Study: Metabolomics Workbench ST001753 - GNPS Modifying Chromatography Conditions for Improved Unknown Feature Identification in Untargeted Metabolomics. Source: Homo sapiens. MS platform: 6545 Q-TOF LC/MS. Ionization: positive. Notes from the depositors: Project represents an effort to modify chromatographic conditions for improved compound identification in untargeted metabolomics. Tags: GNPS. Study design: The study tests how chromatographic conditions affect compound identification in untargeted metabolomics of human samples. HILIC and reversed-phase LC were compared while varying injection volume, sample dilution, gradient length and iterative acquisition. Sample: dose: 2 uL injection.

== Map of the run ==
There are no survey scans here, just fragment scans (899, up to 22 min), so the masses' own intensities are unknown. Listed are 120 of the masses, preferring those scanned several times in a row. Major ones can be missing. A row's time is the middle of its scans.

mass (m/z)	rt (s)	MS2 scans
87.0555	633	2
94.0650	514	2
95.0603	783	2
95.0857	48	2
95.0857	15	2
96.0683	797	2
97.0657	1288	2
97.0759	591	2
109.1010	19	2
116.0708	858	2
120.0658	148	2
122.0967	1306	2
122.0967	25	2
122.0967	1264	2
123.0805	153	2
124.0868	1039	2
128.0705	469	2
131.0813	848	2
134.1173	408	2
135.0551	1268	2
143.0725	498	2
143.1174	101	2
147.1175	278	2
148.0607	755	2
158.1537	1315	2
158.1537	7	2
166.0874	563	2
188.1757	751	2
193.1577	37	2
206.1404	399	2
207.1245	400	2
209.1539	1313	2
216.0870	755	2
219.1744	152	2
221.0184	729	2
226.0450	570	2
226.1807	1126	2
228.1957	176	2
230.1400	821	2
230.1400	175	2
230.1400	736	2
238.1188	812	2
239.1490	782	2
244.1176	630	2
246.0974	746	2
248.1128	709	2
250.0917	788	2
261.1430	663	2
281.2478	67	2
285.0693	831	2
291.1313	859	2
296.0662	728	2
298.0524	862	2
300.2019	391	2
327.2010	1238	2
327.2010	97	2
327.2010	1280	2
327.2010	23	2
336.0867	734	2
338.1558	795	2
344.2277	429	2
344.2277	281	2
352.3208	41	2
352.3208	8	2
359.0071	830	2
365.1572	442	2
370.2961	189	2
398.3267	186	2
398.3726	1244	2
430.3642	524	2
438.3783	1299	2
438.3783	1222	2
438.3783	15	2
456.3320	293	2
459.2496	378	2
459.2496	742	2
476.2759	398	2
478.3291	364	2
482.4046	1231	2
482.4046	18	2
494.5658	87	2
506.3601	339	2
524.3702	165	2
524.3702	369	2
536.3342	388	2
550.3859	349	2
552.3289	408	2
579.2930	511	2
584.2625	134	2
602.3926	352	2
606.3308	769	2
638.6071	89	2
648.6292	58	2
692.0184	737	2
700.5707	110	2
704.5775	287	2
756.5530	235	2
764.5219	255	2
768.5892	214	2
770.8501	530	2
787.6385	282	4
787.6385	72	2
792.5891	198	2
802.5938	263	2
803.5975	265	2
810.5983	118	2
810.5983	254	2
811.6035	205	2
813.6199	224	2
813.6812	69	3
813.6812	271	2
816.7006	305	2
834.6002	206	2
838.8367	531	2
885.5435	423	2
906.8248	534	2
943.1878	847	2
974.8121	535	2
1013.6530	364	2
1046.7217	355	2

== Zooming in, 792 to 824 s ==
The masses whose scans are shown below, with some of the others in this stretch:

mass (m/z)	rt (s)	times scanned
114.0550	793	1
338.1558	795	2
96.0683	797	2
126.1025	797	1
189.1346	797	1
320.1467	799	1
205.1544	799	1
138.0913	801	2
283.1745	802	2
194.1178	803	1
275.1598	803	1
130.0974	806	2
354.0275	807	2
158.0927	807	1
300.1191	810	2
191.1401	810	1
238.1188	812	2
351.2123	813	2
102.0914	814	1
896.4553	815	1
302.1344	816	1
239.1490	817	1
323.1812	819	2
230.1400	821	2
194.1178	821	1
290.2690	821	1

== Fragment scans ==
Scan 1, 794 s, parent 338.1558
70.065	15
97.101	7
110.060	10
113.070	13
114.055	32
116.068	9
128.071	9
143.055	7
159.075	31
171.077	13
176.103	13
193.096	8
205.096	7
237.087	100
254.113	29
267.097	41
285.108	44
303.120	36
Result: Likely formula C12H23N3O8 ([M+H]+, ion C12H24N3O8+). Estimated probability 0.96.
Ranked candidates for C12H23N3O8 [M+H]+:
- NC(=O)NCCCC(NCC(=O)C(O)C(O)C(O)CO)C(=O)O (in silico) 12%
- NC(=O)NCCCC(NCC1(O)OC(CO)C(O)C1O)C(=O)O (in silico) 3%
- other 85%
Annotated peaks:
- 285.108 = C12H17N2O6+
- 267.097 = C12H15N2O5+
- 254.113 = C11H16N3O4+
- 237.087 = C11H13N2O4+
- 176.103 = C6H14N3O3+
- 171.077 = C7H11N2O3+
- 128.071 = C6H10NO2+
- 114.055 = C5H8NO2+
- 113.070 = C5H9N2O+
- 110.060 = C6H8NO+
- 97.101 = C7H13+
- 70.065 = C4H8N+

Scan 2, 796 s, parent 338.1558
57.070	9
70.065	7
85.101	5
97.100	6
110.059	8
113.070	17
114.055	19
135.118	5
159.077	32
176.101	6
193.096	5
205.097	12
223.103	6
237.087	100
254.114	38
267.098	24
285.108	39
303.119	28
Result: Likely formula C12H23N3O8 ([M+H]+, ion C12H24N3O8+). Estimated probability 0.95.
Ranked candidates for C12H23N3O8 [M+H]+:
- NC(=O)NCCCC(NCC(=O)C(O)C(O)C(O)CO)C(=O)O (in silico) 12%
- NC(=O)NCCCC(NCC1(O)OC(CO)C(O)C1O)C(=O)O (in silico) 3%
- other 85%
Annotated peaks:
- 303.119 = C12H19N2O7+
- 285.108 = C12H17N2O6+
- 267.098 = C12H15N2O5+
- 254.114 = C11H16N3O4+
- 237.087 = C11H13N2O4+
- 205.097 = C11H13N2O2+
- 193.096 = C10H13N2O2+
- 159.077 = C6H11N2O3+
- 114.055 = C5H8NO2+
- 110.059 = C6H8NO+
- 85.101 = C6H13+
- 70.065 = C4H8N+
- 57.070 = C4H9+

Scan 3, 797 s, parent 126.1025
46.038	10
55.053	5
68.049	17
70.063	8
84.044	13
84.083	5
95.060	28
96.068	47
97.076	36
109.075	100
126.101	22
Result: The ion is C6H12N3+. Possibly formed in the source. Estimated probability 0.96.
Annotated peaks:
- 109.075 = C6H9N2+
- 97.076 = C5H9N2+
- 95.060 = C5H7N2+
- 68.049 = C4H6N+

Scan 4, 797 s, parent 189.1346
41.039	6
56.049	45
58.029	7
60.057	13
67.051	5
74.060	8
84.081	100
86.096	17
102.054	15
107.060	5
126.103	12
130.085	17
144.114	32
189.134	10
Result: Level 3: C7H16N4O2 | [M+H]+ | Homoarginine or isomer | NC(N)=NCCCCC(N)C(=O)O. Compound class: Organic acids and derivatives / Carboxylic acids and derivatives.
Annotated peaks:
- 189.134 = C7H17N4O2+ precursor
- 144.114 = C6H14N3O+
- 130.085 = C6H12NO2+
- 126.103 = C6H12N3+
- 86.096 = C5H12N+
- 84.081 = C5H10N+
- 56.049 = C3H6N+
- 41.039 = C3H5+

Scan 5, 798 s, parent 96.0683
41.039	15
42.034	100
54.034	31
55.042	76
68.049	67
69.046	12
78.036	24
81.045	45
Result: Low-mass fragments fit 81.045 C4H5N2+, 68.049 C4H6N+, 54.034 C3H4N+, 42.034 C2H4N+.

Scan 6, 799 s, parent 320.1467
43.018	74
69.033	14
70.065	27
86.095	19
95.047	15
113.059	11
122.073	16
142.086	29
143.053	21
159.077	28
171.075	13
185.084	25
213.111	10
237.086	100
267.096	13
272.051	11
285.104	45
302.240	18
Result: Low-mass fragments fit 142.086 C7H12NO2+, 70.065 C4H8N+, 43.018 C2H3O+. Commonly read as 70.065 (proline immonium), though other structures fit.

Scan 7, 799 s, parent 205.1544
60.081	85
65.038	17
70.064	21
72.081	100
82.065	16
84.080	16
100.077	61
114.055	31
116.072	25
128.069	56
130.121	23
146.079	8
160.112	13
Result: Tentative composition C9H21N2O3+. This spectrum alone may not be enough to confirm it. Estimated probability 0.84.
Annotated peaks:
- 100.077 = C5H10NO+
- 84.080 = C5H10N+
- 82.065 = C5H8N+
- 72.081 = C4H10N+
- 65.038 = C5H5+
- 60.081 = C3H10N+

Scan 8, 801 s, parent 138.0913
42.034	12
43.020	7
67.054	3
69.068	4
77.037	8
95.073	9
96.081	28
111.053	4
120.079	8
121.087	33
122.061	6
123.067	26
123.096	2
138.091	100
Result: Likely formula C8H11NO ([M+H]+, ion C8H12NO+). Estimated probability 0.94.
Ranked candidates for C8H11NO [M+H]+:
- 4-Dimethylaminophenol, CN(C)c1ccc(O)cc1 20%
- 2-Ethyl-3-hydroxy-6-methylpyridine, CCc1nc(C)ccc1O 14%
- N-(4,4-dimethylcyclohexa-2,5-dien-1-ylidene)hydroxylamine, CC1(C)C=CC(=NO)C=C1 5%
- other 61%
Annotated peaks:
- 138.091 = C8H12NO+ precursor
- 123.067 = C7H9NO+•
- 96.081 = C6H10N+
- 67.054 = C5H7+
- 42.034 = C2H4N+

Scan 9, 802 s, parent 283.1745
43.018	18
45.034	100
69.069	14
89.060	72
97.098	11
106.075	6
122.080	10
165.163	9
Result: Hexaethylene glycol, OCCOCCOCCOCCOCCOCCO or a close isomer (C12H26O7, [M+H]+). Estimated probability 0.91. Likely class: Organooxygen compounds.
Ranked candidates for C12H26O7 [M+H]+:
- Hexaethylene glycol, OCCOCCOCCOCCOCCOCCO 46%
- other 54%
Annotated peaks:
- 89.060 = C4H9O2+
- 45.034 = C2H5O+
- 43.018 = C2H3O+

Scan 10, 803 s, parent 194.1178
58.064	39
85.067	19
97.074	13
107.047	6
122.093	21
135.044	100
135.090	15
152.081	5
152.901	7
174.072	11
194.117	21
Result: Tentative composition C11H16NO2+. This spectrum alone may not be enough to confirm it. Estimated probability 0.67.
Annotated peaks:
- 194.117 = C11H16NO2+ precursor
- 135.044 = C8H7O2+
- 58.064 = C3H8N+

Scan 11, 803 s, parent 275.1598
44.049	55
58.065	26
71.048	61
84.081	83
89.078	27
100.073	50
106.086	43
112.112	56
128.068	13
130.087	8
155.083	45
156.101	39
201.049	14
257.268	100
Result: Low-mass fragments fit 112.112 C7H14N+, 106.086 C4H12NO2+, 84.081 C5H10N+, 58.065 C3H8N+, 44.049 C2H6N+. Commonly read as 84.081 (lysine or pipecolate immonium), though other structures fit.

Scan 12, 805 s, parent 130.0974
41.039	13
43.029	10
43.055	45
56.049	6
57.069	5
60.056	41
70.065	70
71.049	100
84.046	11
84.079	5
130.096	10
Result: Likely formula C5H11N3O ([M+H]+, ion C5H12N3O+). Estimated probability 0.95.
Ranked candidates:
- 4-guanidinobutanal, N=C(N)NCCCC=O as [M+H]+ 34%
- 1-(diaminomethylidene)pyrrolidin-1-ium-2-ol, NC(N)=[N+]1CCCC1O as [M+H]+ 11%
- other 55%
Annotated peaks:
- 130.096 = C5H12N3O+ precursor
- 71.049 = C4H7O+
- 70.065 = C4H8N+
- 57.069 = C4H9+
- 56.049 = C3H6N+
- 43.055 = C3H7+
- 41.039 = C3H5+

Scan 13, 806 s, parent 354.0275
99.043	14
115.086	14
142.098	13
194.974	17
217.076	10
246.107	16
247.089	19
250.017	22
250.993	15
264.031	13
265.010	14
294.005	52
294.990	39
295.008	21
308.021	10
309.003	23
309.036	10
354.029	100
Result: Low-mass fragments fit 115.086 C5H11N2O+.

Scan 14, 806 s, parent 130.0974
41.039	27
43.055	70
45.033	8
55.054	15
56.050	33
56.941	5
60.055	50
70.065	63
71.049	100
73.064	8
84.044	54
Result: Likely formula C5H11N3O ([M+H]+, ion C5H12N3O+). Estimated probability 0.93.
Ranked candidates:
- 4-guanidinobutanal, N=C(N)NCCCC=O as [M+H]+ 34%
- 1-(diaminomethylidene)pyrrolidin-1-ium-2-ol, NC(N)=[N+]1CCCC1O as [M+H]+ 11%
- other 55%
Annotated peaks:
- 84.044 = C4H6NO+
- 73.064 = C4H9O+
- 71.049 = C4H7O+
- 70.065 = C4H8N+
- 56.050 = C3H6N+
- 55.054 = C4H7+
- 43.055 = C3H7+
- 41.039 = C3H5+

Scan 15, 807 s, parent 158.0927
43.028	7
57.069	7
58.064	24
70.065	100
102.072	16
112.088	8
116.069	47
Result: Likely formula C6H11N3O2 ([M+H]+, ion C6H12N3O2+). Estimated probability 0.87. Likely class: Carboxylic acids and derivatives. This scan alone may not settle the call.
Ranked candidates for C6H11N3O2 [M+H]+:
- 2-amino-5-(cyanoamino)pentanoic acid, N#CNCCCC(N)C(=O)O 24%
- NC1=NCCCC(C(=O)O)N1 19%
- 2-amino-2-(propyliminomethylimino)acetic acid, CCCN=CN=C(N)C(=O)O 4%
- other 53%
Annotated peaks:
- 112.088 = C5H10N3+
- 70.065 = C4H8N+
- 57.069 = C4H9+

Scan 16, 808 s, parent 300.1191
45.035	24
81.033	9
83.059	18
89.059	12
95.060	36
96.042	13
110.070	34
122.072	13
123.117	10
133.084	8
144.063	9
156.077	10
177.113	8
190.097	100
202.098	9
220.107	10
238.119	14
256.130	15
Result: The ion is C12H18N3O6+. Estimated probability 1.00. Likely class: Carboxylic acids and derivatives.
Ranked candidates:
- O=C(O)CCCC(NC(Cc1cnc[nH]1)C(=O)O)C(=O)O as [M+H]+ 8%
- <small>D</small>-Fructose-<small>L</small>-histidine, O=C(O)C(Cc1cnc[nH]1)NCC(=O)C(O)C(O)C(O)CO as [M+H-H2O]+ 5%
- other 87%
Annotated peaks:
- 256.130 = C11H18N3O4+
- 238.119 = C11H16N3O3+
- 202.098 = C11H12N3O+
- 190.097 = C10H12N3O+
- 156.077 = C6H10N3O2+
- 123.117 = C9H15+
- 122.072 = C6H8N3+
- 110.070 = C5H8N3+
- 95.060 = C5H7N2+
- 89.059 = C4H9O2+
- 81.033 = C5H5O+

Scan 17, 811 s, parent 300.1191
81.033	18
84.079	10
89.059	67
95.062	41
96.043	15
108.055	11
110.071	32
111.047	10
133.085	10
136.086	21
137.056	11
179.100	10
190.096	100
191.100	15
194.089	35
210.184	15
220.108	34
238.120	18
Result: The ion is C12H18N3O6+. Estimated probability 0.98. Likely class: Carboxylic acids and derivatives. This scan alone may not settle the call.
Ranked candidates:
- O=C(O)CCCC(NC(Cc1cnc[nH]1)C(=O)O)C(=O)O as [M+H]+ 7%
- <small>D</small>-Fructose-<small>L</small>-histidine, O=C(O)C(Cc1cnc[nH]1)NCC(=O)C(O)C(O)C(O)CO as [M+H-H2O]+ 5%
- other 88%
Annotated peaks:
- 220.108 = C11H14N3O2+
- 137.056 = C3H9N2O4+
- 136.086 = C7H10N3+
- 110.071 = C5H8N3+
- 108.055 = C5H6N3+
- 89.059 = C4H9O2+
- 81.033 = C5H5O+

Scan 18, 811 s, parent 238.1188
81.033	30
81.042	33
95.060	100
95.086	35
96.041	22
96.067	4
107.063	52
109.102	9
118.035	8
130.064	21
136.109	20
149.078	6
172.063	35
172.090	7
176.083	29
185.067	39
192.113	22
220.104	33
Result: Tentative composition C11H16N3O3+. Estimated probability 0.56.
Annotated peaks:
- 192.113 = C10H14N3O+
- 172.063 = C10H8N2O+•
- 130.064 = C9H8N+
- 95.086 = C7H11+
- 95.060 = C5H7N2+
- 81.033 = C5H5O+

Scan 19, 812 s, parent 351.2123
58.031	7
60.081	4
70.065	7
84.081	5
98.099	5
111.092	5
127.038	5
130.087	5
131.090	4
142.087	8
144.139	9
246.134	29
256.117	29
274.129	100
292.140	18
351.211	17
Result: Low-mass fragments fit 144.139 C8H18NO+, 130.087 C6H12NO2+, 70.065 C4H8N+. Tentative formulas, best first: C15H31N2O7+ 0.14.

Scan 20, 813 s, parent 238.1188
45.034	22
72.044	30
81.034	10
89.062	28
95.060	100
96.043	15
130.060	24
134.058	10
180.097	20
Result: Low-mass fragments fit 95.060 C5H7N2+, 81.034 C5H5O+, 72.044 C3H6NO+.

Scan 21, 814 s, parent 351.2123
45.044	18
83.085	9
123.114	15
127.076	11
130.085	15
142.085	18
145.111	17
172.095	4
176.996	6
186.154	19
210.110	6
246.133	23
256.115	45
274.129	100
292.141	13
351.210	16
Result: Low-mass fragments fit 127.076 C7H11O2+, 83.085 C6H11+.

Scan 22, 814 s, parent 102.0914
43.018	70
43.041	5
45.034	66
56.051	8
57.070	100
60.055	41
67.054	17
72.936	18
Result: The ion is C5H12NO+. Estimated probability 1.00.
Annotated peaks:
- 67.054 = C5H7+
- 57.070 = C4H9+
- 43.018 = C2H3O+

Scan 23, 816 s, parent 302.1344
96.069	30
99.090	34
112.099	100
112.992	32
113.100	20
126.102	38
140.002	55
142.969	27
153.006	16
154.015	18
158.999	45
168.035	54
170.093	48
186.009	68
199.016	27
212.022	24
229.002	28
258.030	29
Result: Mass differences fit C5H8O4 to 170.093, C6H8O6 to 126.102.

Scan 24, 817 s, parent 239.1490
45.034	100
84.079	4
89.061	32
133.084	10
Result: Tentatively pentaethylene glycol, OCCOCCOCCOCCOCCO or a related isomer (C10H22O6, [M+H]+). This spectrum alone may not be enough to confirm it. Estimated probability 0.57.
Ranked candidates for C10H22O6 [M+H]+:
- pentaethylene glycol, OCCOCCOCCOCCOCCO 46%
- other 54%
Annotated peaks:
- 89.061 = C4H9O2+
- 45.034 = C2H5O+

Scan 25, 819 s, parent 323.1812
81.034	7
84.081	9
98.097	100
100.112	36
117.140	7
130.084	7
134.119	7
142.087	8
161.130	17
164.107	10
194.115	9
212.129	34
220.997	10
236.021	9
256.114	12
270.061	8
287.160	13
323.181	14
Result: Tentative composition C13H27N2O7+. Estimated probability 0.57.
Annotated peaks:
- 323.181 = C13H27N2O7+ precursor
- 287.160 = C13H23N2O5+
- 212.129 = C11H18NO3+
- 164.107 = C10H14NO+
- 142.087 = C7H12NO2+
- 117.140 = C6H17N2+
- 100.112 = C6H14N+
- 98.097 = C6H12N+
- 84.081 = C5H10N+
- 81.034 = C5H5O+

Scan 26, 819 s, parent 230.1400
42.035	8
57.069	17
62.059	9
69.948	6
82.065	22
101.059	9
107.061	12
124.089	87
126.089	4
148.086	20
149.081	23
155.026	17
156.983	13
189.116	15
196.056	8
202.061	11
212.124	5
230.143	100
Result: Low-mass fragments fit 149.081 C6H13O4+, 148.086 C8H10N3+, 82.065 C5H8N+.

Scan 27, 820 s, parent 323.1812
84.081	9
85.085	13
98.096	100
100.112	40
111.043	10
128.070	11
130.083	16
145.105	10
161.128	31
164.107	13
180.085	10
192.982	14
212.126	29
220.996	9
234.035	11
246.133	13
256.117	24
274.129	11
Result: Tentative composition C13H27N2O7+. Estimated probability 0.65.
Annotated peaks:
- 274.129 = C12H20NO6+
- 256.117 = C12H18NO5+
- 246.133 = C11H20NO5+
- 164.107 = C10H14NO+
- 161.128 = C7H17N2O2+
- 128.070 = C6H10NO2+
- 111.043 = C6H7O2+
- 100.112 = C6H14N+
- 98.096 = C6H12N+
- 84.081 = C5H10N+

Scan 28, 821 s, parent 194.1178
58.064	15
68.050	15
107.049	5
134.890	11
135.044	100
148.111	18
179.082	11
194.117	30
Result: Tentatively (4-carboxyphenyl)methyl-trimethylazanium, C[N+](C)(C)Cc1ccc(C(=O)O)cc1 or a related isomer (C11H16NO2, [M]+). Estimated probability 0.51.
Ranked candidates for C11H16NO2 [M]+:
- (4-carboxyphenyl)methyl-trimethylazanium, C[N+](C)(C)Cc1ccc(C(=O)O)cc1 33%
- (3-carboxyphenyl)methyl-trimethylazanium, C[N+](C)(C)Cc1cccc(C(=O)O)c1 6%
- other 61%
Annotated peaks:
- 194.117 = C11H16NO2+ precursor
- 148.111 = C10H14N+
- 135.044 = C8H7O2+
- 107.049 = C7H7O+
- 68.050 = C4H6N+

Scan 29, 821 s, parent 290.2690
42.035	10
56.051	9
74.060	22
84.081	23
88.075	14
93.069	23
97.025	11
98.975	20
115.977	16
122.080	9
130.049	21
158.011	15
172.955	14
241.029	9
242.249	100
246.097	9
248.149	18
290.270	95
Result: Tentative composition C16H36NO3+. Estimated probability 0.86.
Ranked candidates for C16H32O3 [M+NH4]+:
- 16-hydroxypalmitic acid, O=C(O)CCCCCCCCCCCCCCCO 10%
- other 90%
Annotated peaks:
- 290.270 = C16H36NO3+ precursor
- 242.249 = C15H32NO+
- 122.080 = C4H12NO3+
- 93.069 = C7H9+
- 88.075 = C4H10NO+
- 84.081 = C5H10N+
- 74.060 = C3H8NO+
- 42.035 = C2H4N+

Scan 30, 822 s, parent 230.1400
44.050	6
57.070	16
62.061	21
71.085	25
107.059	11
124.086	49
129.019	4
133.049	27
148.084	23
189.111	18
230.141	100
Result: Tentative composition C12H16N5+. This spectrum alone may not be enough to confirm it.

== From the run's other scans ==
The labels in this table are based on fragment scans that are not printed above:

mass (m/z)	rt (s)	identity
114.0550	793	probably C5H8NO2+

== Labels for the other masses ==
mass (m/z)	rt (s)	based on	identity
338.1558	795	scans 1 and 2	probably C12H23N3O8 [M+H]+
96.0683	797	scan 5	not assigned
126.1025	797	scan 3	probably C6H12N3+
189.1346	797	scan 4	tentatively Homoarginine or an isomer, C7H16N4O2 [M+H]+
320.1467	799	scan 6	not assigned
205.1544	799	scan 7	tentatively C9H21N2O3+
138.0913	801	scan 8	probably C8H11NO [M+H]+
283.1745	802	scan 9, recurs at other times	Hexaethylene glycol or an isomer, C12H26O7 [M+H]+, usually a lab contaminant (perhaps background, or a peak's tail)
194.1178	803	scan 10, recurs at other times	tentatively C11H16NO2+ (perhaps background, or a peak's tail)
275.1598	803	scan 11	not assigned
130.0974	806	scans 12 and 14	probably C5H11N3O [M+H]+
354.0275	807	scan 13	not assigned
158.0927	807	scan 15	probably C6H11N3O2 [M+H]+
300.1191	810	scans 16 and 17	C12H18N3O6+
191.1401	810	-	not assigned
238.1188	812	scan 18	tentatively C11H16N3O3+
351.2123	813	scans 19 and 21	not assigned
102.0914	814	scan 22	C5H12NO+
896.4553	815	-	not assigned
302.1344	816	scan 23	not assigned
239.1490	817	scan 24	tentatively pentaethylene glycol or an isomer, C10H22O6 [M+H]+, usually a lab contaminant
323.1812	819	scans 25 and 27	tentatively C13H27N2O7+
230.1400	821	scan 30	tentatively C12H16N5+
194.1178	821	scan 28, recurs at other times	tentatively (4-carboxyphenyl)methyl-trimethylazanium or an isomer, C11H16NO2 [M]+, usually a lab contaminant (perhaps background, or a peak's tail)
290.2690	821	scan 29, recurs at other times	tentatively C16H36NO3+ (perhaps background, or a peak's tail)